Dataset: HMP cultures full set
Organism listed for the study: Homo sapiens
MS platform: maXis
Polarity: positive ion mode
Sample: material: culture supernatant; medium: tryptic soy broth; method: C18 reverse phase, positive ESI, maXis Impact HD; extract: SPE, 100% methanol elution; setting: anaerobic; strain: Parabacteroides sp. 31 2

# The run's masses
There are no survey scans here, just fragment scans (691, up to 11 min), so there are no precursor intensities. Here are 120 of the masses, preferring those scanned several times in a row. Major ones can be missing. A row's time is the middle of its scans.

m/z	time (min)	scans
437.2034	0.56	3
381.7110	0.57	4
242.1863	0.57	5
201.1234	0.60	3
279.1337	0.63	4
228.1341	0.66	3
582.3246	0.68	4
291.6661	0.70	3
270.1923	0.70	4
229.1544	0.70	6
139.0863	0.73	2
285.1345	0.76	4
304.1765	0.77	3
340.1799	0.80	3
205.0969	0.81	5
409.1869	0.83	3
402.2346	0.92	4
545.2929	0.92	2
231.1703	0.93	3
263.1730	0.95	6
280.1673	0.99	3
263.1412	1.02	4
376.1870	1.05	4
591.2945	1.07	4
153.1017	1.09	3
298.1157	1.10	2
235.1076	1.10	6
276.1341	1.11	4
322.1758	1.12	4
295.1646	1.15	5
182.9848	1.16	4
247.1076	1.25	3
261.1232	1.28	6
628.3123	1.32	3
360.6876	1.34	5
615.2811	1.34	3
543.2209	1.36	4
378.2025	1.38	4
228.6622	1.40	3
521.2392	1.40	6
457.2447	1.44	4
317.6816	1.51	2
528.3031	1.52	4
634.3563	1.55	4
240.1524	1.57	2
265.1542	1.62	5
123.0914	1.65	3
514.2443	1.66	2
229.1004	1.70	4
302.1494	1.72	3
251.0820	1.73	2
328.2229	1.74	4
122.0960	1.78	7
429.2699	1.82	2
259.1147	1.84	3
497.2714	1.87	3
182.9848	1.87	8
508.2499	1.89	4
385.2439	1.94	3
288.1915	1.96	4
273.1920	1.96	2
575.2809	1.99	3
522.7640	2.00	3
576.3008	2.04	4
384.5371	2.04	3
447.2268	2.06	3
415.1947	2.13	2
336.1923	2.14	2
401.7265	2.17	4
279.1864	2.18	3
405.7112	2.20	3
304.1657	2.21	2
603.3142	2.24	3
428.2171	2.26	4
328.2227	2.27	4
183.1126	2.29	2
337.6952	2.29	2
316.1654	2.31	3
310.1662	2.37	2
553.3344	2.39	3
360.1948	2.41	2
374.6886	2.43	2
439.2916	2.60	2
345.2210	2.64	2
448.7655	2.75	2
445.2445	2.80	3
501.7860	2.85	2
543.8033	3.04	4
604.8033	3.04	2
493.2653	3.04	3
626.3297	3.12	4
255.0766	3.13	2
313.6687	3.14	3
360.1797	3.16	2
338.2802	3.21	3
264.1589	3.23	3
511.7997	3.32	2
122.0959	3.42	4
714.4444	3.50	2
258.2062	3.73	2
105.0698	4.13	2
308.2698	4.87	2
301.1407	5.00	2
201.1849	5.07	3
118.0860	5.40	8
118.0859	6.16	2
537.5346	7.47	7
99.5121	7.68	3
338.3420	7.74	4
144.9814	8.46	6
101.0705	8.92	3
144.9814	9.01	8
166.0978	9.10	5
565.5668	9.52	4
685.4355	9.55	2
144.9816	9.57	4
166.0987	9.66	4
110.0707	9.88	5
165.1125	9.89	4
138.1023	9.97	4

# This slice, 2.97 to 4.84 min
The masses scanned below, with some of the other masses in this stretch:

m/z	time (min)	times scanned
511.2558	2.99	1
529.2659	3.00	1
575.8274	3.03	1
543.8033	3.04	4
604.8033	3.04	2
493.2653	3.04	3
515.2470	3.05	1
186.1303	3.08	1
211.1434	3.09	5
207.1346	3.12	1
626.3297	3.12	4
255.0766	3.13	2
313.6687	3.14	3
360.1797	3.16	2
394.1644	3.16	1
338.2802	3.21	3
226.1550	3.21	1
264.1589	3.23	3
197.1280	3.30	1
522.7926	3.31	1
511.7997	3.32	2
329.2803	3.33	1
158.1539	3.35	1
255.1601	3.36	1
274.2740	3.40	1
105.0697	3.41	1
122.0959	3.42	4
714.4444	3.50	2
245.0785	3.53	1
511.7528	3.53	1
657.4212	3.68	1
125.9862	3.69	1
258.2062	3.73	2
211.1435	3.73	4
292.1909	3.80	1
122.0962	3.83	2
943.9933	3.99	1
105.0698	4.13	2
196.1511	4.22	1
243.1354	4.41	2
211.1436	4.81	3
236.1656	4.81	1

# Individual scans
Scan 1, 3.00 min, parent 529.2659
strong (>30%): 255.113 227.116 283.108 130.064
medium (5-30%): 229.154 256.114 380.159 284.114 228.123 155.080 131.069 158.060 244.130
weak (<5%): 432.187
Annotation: Ion formula probably C27H37N4O7+. This ion alone may not settle the call.
Peaks: 130.064 C9H8N+; 158.060 C10H8NO+; 227.116 C14H15N2O+; 228.123 C11H18NO4+; 229.154 C11H21N2O3+; 255.113 C15H15N2O2+; 283.108 C16H15N2O3+; 284.114 C16H16N2O3+•; 380.159 C21H22N3O4+

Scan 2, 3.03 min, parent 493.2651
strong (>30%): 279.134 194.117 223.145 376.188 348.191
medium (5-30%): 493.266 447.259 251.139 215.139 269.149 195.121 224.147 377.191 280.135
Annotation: Ion C24H37N4O7+, likely [M+H]+ of C24H36N4O7; structure open.
Peaks: 194.117 C11H16NO2+; 215.139 C10H19N2O3+; 223.145 C12H19N2O2+; 251.139 C13H19N2O3+; 269.149 C13H21N2O4+; 279.134 C14H19N2O4+; 348.191 C18H26N3O4+; 376.188 C19H26N3O5+; 447.259 C23H35N4O5+ loss of CH2O2; 493.266 C24H37N4O7+ precursor

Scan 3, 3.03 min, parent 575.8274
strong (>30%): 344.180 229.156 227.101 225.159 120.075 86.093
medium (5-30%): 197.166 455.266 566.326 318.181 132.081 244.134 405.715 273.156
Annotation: Small ions: 132.081 C9H10N+.

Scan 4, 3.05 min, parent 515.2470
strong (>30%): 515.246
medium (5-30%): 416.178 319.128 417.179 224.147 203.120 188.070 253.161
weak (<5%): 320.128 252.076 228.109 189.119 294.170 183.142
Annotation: Elutes with scan 2, and the two masses fit one molecule, C24H36N4O7, as [M+H]+ there and [M+Na]+ here. That would make the ion C24H36N4NaO7+.
Peaks: 188.070 C11H10NO2+; 228.109 C11H15N3NaO+; 253.161 C10H22N4NaO2+; 294.170 C16H24NO4+; 515.246 C24H36N4NaO7+ precursor

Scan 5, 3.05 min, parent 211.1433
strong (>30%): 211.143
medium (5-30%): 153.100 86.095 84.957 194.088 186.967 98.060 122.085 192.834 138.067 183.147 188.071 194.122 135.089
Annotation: The ion is C11H19N2O2+. This scan alone may not settle the call.

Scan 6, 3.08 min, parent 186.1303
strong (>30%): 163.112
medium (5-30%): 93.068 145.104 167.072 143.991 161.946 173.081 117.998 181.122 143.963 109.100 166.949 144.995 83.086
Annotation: Small ions: 83.086 C6H11+.

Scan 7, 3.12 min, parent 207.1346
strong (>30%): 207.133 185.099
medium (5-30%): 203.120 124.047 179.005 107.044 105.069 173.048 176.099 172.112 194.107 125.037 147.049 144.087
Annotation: Unassigned.

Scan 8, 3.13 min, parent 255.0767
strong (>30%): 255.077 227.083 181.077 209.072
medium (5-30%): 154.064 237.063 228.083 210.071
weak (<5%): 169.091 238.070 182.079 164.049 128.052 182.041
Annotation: Ion C14H11N2O3+, likely [M+H]+ of C14H10N2O3; structure open. This scan alone may not settle the call.
Chance of each structure for C14H10N2O3 [M+H]+: O=C(O)c1cc2c([nH]c3ccccc32)c(C=CO)n1 (in silico), p=6%; 9H-Pyrido(3,4-b)indole-3-carboxylic acid, 1-acetyl-, CC(=O)c1nc(C(=O)O)cc2c1[nH]c1ccccc12, p=5%; 5-methyl-4-oxo-1H-1,10-phenanthroline-2-carboxylic acid, Cc1cc2cccnc2c2[nH]c(C(=O)O)cc(=O)c12, p=3%; something else, p=86%
Peaks: 154.064 C11H8N+; 181.077 C12H9N2+ loss of C2H2O3; 209.072 C13H9N2O+ loss of CH2O2; 237.063 C14H9N2O2+ loss of H2O; 255.077 C14H11N2O3+ precursor

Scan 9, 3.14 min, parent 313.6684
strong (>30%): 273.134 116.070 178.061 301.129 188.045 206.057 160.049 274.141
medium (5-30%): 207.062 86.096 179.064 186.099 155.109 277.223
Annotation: Small ions: 86.096 C5H12N+.

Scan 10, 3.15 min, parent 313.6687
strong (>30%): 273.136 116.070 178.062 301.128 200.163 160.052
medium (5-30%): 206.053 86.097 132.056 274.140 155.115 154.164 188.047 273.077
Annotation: Small ions: 86.097 C5H12N+.

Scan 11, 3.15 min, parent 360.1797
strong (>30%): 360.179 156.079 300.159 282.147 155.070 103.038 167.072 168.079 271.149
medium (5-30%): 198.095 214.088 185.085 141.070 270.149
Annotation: Ion C20H26NO5+, likely [M+H]+ of C20H25NO5; structure open.
Peaks: 103.038 C4H7O3+; 141.070 C11H9+; 155.070 C8H11O3+; 167.072 C12H9N+•; 168.079 C9H12O3+•; 270.149 C17H20NO2+ loss of C3H6O3; 282.147 C18H20NO2+ loss of C2H6O3; 300.159 C18H22NO3+ loss of C2H4O2; 360.179 C20H26NO5+ precursor

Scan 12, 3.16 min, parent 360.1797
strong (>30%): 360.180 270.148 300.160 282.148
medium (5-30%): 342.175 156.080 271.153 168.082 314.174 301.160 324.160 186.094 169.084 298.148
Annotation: Ion C20H26NO5+, likely [M+H]+ of C20H25NO5; structure open.
Peaks: 156.080 C11H10N+; 169.084 C9H13O3+; 270.148 C17H20NO2+ loss of C3H6O3; 282.148 C18H20NO2+ loss of C2H6O3; 300.160 C18H22NO3+ loss of C2H4O2; 314.174 C19H24NO3+ loss of CH2O2; 324.160 C20H22NO3+ loss of 2 H2O; 360.180 C20H26NO5+ precursor

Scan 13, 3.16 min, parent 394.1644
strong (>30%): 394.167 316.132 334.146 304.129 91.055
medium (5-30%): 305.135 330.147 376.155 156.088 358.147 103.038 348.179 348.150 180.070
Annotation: Ion formula probably C23H24NO5+.
Peaks: 103.038 C4H7O3+; 304.129 C17H20O5+•; 316.132 C21H18NO2+ loss of C2H6O3; 330.147 C22H20NO2+ loss of CH2O2 + H2O; 376.155 C23H22NO4+ loss of H2O; 394.167 C23H24NO5+ precursor

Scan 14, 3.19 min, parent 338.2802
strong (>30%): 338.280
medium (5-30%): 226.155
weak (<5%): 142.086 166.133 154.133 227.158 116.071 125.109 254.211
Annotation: Ion formula probably C19H36N3O2+.
Peaks: 116.071 C5H10NO2+; 142.086 C7H12NO2+; 154.133 C8H16N3+; 166.133 C9H16N3+; 226.155 C11H20N3O2+; 254.211 C15H28NO2+ loss of C4H8N2; 338.280 C19H36N3O2+ precursor

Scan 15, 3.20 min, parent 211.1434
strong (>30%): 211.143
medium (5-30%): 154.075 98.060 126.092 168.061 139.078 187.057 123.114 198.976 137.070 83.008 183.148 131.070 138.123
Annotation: Ion C11H19N2O2+, likely [M+H]+ of C11H18N2O2; structure open.

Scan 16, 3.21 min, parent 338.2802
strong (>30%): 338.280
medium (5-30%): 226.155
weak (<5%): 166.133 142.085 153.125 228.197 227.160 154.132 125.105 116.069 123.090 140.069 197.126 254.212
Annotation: Ion formula probably C19H36N3O2+.
Peaks: 116.069 C5H10NO2+; 142.085 C7H12NO2+; 166.133 C9H16N3+; 226.155 C11H20N3O2+; 338.280 C19H36N3O2+ precursor

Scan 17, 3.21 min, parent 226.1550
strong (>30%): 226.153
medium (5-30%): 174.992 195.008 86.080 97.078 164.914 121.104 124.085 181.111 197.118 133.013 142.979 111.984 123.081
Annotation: Ion formula probably C11H20N3O2+. This scan alone may not settle the call.

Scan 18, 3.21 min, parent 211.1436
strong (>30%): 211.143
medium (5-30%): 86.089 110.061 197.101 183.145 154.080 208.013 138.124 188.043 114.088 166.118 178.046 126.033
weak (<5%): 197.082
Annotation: Ion C11H19N2O2+, likely [M+H]+ of C11H18N2O2; structure open.

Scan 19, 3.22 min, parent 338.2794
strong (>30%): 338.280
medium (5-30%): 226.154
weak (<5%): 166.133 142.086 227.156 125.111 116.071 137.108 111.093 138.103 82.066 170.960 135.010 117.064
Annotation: Ion formula probably C19H36N3O2+.
Peaks: 82.066 C5H8N+; 116.071 C5H10NO2+; 137.108 C8H13N2+; 142.086 C7H12NO2+; 166.133 C9H16N3+; 226.154 C11H20N3O2+; 338.280 C19H36N3O2+ precursor

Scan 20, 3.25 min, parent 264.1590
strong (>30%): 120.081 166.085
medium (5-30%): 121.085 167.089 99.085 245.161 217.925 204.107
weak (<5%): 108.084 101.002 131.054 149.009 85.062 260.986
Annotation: Ion C15H22NO3+, likely [M+H]+ of C15H21NO3; structure open. Class: Carboxylic acids and derivatives. This scan alone may not settle the call.
Chance of each structure for C15H21NO3 [M+H]+: Phe-C6:0, CCCCCC(=O)NC(Cc1ccccc1)C(=O)O, p=19%; 2-(4-methylpentanoylamino)-3-phenylpropanoic acid, CC(C)CCC(=O)NC(Cc1ccccc1)C(=O)O, p=12%; something else, p=69%
Peaks: 120.081 C8H10N+; 166.085 C9H12NO2+ loss of C6H10O

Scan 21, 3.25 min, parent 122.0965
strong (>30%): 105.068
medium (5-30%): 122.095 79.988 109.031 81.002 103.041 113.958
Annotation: The ion is C8H12N+. This scan alone may not settle the call.

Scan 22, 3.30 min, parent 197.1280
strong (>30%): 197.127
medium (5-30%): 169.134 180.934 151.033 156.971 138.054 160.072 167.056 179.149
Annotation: Ion formula probably C10H17N2O2+.

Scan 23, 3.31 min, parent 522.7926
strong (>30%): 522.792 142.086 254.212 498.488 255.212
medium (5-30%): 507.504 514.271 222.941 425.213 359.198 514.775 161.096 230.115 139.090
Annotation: Small ions: 142.086 C7H12NO2+.

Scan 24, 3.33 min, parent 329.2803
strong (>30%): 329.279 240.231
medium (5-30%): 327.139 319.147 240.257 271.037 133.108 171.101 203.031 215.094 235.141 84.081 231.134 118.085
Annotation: Ion formula probably C18H37N2O3+. This scan alone may not settle the call.

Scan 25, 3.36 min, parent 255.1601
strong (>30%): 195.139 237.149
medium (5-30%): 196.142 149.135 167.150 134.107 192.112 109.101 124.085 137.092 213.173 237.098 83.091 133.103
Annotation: The ion is C14H23O4+. This scan alone may not settle the call. Much of the strong signal is not assigned to this ion.

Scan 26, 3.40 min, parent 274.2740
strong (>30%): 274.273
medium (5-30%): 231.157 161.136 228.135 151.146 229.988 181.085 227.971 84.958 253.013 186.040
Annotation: Ion formula probably C16H36NO2+.

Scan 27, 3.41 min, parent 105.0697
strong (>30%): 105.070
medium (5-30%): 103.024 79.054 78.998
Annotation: Ion formula probably C8H9+.

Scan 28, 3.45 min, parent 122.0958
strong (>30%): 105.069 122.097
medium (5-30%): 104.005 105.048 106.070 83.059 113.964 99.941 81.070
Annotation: Ion formula probably C8H12N+. This scan alone may not settle the call.
Peaks: 81.070 C6H9+ loss of C2H3N; 105.069 C8H9+ loss of NH3; 122.097 C8H12N+ precursor

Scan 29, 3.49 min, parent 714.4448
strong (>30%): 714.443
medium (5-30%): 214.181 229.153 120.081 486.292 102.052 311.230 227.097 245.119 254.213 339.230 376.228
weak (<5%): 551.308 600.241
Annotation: Small ions: 120.081 C8H10N+.

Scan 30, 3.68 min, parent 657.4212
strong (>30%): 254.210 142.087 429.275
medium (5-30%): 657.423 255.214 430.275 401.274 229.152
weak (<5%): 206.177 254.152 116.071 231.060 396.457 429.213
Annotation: Ion formula probably C36H57N4O7+.
Peaks: 116.071 C5H10NO2+; 142.087 C7H12NO2+; 229.152 C11H21N2O3+; 231.060 C8H11N2O6+; 254.152 C17H20NO+; 254.210 C15H28NO2+; 401.274 C19H37N4O5+; 429.275 C25H37N2O4+; 430.275 C20H38N4O6+•; 657.423 C36H57N4O7+ precursor

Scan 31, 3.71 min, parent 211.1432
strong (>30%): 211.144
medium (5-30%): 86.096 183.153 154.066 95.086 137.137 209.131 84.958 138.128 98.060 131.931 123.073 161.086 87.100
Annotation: Ion formula probably C11H19N2O2+.

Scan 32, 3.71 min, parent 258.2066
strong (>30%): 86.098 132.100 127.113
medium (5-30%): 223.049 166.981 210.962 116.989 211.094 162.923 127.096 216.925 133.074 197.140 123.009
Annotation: The ion is C14H28NO3+. This scan alone may not settle the call. Much of the strong signal is not assigned to this ion.

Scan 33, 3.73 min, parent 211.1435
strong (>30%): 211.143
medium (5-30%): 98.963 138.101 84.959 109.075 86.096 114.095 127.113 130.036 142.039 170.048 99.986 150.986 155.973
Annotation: The ion is C11H19N2O2+. This scan alone may not settle the call.

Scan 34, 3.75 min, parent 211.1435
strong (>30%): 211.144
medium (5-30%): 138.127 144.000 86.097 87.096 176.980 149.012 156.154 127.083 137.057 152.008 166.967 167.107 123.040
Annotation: Ion C11H19N2O2+, likely [M+H]+ of C11H18N2O2; structure open.

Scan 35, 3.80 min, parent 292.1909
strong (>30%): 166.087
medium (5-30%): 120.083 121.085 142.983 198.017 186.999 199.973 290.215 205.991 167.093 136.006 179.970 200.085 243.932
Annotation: The ion is C17H26NO3+.

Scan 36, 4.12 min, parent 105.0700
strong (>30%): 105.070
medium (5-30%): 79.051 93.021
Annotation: The ion is C8H9+. This scan alone may not settle the call.

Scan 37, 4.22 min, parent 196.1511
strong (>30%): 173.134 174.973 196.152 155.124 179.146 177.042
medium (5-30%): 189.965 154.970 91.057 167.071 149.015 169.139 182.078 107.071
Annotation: Neutral losses: HCN to 169.139.

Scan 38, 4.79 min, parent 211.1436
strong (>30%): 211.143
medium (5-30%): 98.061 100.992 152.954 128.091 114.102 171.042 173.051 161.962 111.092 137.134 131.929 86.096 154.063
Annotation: Ion formula probably C11H19N2O2+.

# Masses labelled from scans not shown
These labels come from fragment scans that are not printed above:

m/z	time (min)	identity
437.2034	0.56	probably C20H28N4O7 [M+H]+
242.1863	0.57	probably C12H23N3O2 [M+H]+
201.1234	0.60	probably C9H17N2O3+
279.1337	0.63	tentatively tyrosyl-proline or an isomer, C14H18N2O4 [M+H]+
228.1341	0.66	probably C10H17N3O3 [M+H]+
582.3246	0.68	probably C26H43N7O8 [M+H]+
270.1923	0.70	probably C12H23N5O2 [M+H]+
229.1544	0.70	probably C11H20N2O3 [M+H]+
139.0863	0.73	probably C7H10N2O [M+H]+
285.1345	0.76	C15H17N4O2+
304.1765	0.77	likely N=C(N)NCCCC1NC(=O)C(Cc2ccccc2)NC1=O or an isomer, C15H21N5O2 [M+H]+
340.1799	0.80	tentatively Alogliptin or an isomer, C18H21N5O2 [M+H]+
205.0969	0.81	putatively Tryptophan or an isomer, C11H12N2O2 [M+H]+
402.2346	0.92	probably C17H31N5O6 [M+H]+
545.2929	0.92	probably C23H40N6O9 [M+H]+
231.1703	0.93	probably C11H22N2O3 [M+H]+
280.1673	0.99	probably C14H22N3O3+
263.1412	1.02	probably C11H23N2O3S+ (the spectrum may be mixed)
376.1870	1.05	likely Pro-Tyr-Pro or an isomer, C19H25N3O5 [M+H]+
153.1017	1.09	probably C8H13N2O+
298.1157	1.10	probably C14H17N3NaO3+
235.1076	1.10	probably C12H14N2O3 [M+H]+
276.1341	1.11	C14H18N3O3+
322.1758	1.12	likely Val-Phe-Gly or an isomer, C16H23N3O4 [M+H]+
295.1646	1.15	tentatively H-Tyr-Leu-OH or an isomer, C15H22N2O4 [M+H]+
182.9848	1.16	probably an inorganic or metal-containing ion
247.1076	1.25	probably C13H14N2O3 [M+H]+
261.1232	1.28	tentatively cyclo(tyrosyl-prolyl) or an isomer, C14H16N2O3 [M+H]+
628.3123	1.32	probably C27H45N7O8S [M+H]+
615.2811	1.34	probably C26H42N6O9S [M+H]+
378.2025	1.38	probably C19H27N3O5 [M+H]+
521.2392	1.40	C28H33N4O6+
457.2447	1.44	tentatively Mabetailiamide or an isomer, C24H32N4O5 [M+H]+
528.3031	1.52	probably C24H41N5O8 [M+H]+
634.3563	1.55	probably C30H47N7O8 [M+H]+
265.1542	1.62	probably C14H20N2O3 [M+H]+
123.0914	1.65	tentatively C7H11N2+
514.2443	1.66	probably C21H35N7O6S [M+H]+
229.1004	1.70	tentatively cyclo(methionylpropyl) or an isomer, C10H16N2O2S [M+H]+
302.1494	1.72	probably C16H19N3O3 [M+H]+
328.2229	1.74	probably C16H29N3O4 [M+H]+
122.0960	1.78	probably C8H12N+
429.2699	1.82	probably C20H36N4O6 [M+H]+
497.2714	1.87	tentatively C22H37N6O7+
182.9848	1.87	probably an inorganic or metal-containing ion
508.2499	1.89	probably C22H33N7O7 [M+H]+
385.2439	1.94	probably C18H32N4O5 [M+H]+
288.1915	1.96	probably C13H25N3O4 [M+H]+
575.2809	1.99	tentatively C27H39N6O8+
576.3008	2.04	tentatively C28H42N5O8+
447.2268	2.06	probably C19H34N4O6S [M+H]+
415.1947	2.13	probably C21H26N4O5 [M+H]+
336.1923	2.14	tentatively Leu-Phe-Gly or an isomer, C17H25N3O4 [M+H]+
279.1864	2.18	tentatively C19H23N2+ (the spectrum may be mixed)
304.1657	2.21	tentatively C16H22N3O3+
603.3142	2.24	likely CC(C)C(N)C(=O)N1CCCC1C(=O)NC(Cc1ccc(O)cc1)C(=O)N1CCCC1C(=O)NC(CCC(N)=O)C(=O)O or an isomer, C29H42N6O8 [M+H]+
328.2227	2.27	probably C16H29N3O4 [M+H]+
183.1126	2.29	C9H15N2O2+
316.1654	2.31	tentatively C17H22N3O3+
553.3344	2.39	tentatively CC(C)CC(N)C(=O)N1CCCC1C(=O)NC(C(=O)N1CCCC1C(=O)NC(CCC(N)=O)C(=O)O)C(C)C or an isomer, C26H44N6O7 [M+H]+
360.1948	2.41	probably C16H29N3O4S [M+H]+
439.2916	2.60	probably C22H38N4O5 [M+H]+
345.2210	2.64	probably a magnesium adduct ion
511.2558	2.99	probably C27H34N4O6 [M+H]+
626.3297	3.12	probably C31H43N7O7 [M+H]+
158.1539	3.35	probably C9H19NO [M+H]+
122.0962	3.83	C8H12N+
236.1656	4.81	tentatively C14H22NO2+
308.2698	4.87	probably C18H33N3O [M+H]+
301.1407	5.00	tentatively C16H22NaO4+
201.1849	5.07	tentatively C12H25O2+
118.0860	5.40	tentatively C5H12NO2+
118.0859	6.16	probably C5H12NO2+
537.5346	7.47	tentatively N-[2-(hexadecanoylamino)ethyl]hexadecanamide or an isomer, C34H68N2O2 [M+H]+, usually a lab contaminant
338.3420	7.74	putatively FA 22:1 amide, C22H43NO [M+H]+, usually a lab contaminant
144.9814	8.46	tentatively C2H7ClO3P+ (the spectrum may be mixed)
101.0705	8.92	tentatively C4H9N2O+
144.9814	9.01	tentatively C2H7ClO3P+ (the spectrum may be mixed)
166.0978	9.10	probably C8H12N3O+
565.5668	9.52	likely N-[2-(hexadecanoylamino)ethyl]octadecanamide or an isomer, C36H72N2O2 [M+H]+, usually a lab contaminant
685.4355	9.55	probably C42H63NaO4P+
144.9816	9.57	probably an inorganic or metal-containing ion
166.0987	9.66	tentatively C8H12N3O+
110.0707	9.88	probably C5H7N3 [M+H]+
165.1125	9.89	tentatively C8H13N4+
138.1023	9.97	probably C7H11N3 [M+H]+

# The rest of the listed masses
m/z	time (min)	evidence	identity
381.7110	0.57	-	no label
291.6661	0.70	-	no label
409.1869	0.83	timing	probably [2M+H]+ of the molecule that gives 205.0969 (putatively Tryptophan or an isomer)
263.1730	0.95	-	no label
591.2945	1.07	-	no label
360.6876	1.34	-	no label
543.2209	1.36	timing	probably [2M+Na]+ of the molecule that gives 261.1232 (tentatively cyclo(tyrosyl-prolyl) or an isomer)
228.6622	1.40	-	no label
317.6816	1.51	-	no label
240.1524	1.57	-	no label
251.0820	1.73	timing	probably [M+Na]+ of the molecule that gives 229.1004 (tentatively cyclo(methionylpropyl) or an isomer)
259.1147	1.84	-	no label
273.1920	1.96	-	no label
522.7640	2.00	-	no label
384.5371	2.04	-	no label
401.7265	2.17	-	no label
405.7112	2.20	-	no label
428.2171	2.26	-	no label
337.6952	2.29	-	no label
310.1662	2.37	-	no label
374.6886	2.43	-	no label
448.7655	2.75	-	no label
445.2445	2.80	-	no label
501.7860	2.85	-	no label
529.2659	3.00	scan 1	tentatively C27H37N4O7+
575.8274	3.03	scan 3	no label
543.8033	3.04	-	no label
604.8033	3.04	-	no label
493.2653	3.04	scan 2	probably C24H36N4O7 [M+H]+
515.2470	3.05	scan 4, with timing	probably [M+Na]+ of the molecule that gives 493.2653 (C24H36N4O7)
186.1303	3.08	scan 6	no label
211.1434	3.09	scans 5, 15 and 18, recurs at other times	probably C11H18N2O2 [M+H]+ (perhaps background, or a peak's tail)
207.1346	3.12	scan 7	no label
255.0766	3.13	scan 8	probably C14H10N2O3 [M+H]+
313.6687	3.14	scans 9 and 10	no label
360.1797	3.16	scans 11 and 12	probably C20H25NO5 [M+H]+
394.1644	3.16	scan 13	tentatively C23H24NO5+
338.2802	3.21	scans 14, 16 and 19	tentatively C19H36N3O2+
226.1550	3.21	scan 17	tentatively C11H20N3O2+
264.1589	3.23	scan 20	probably C15H21NO3 [M+H]+
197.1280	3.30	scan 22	tentatively C10H17N2O2+
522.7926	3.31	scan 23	no label
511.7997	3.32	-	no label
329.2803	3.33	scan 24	tentatively C18H37N2O3+
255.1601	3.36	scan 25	probably C14H23O4+ (the spectrum may be mixed)
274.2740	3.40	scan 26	tentatively C16H36NO2+
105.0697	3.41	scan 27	tentatively C8H9+
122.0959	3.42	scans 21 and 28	probably C8H12N+
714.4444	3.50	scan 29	no label
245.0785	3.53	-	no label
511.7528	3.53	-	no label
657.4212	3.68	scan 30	tentatively C36H57N4O7+
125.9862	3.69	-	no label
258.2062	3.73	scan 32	probably C14H28NO3+ (the spectrum may be mixed)
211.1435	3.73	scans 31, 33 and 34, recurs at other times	probably C11H18N2O2 [M+H]+ (perhaps background, or a peak's tail)
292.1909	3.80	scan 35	probably C17H26NO3+
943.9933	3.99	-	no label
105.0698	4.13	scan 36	probably C8H9+
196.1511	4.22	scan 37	no label
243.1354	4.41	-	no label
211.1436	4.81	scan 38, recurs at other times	tentatively C11H19N2O2+ (perhaps background, or a peak's tail)
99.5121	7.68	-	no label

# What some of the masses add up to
- At 0.81 min, 2 masses probably come from one molecule, putatively Tryptophan or an isomer (C11H12N2O2): 205.0969 [M+H]+ and 409.1869 [2M+H]+.
- At 1.28 min, 2 masses probably come from one molecule, tentatively cyclo(tyrosyl-prolyl) or an isomer (C14H16N2O3): 261.1232 [M+H]+ and 543.2209 [2M+Na]+.
- At 1.70 min, 2 masses probably come from one molecule, tentatively cyclo(methionylpropyl) or an isomer (C10H16N2O2S): 229.1004 [M+H]+ and 251.0820 [M+Na]+.
- At 3.04 min, 2 masses probably come from one molecule, C24H36N4O7: 493.2653 [M+H]+ and 515.2470 [M+Na]+.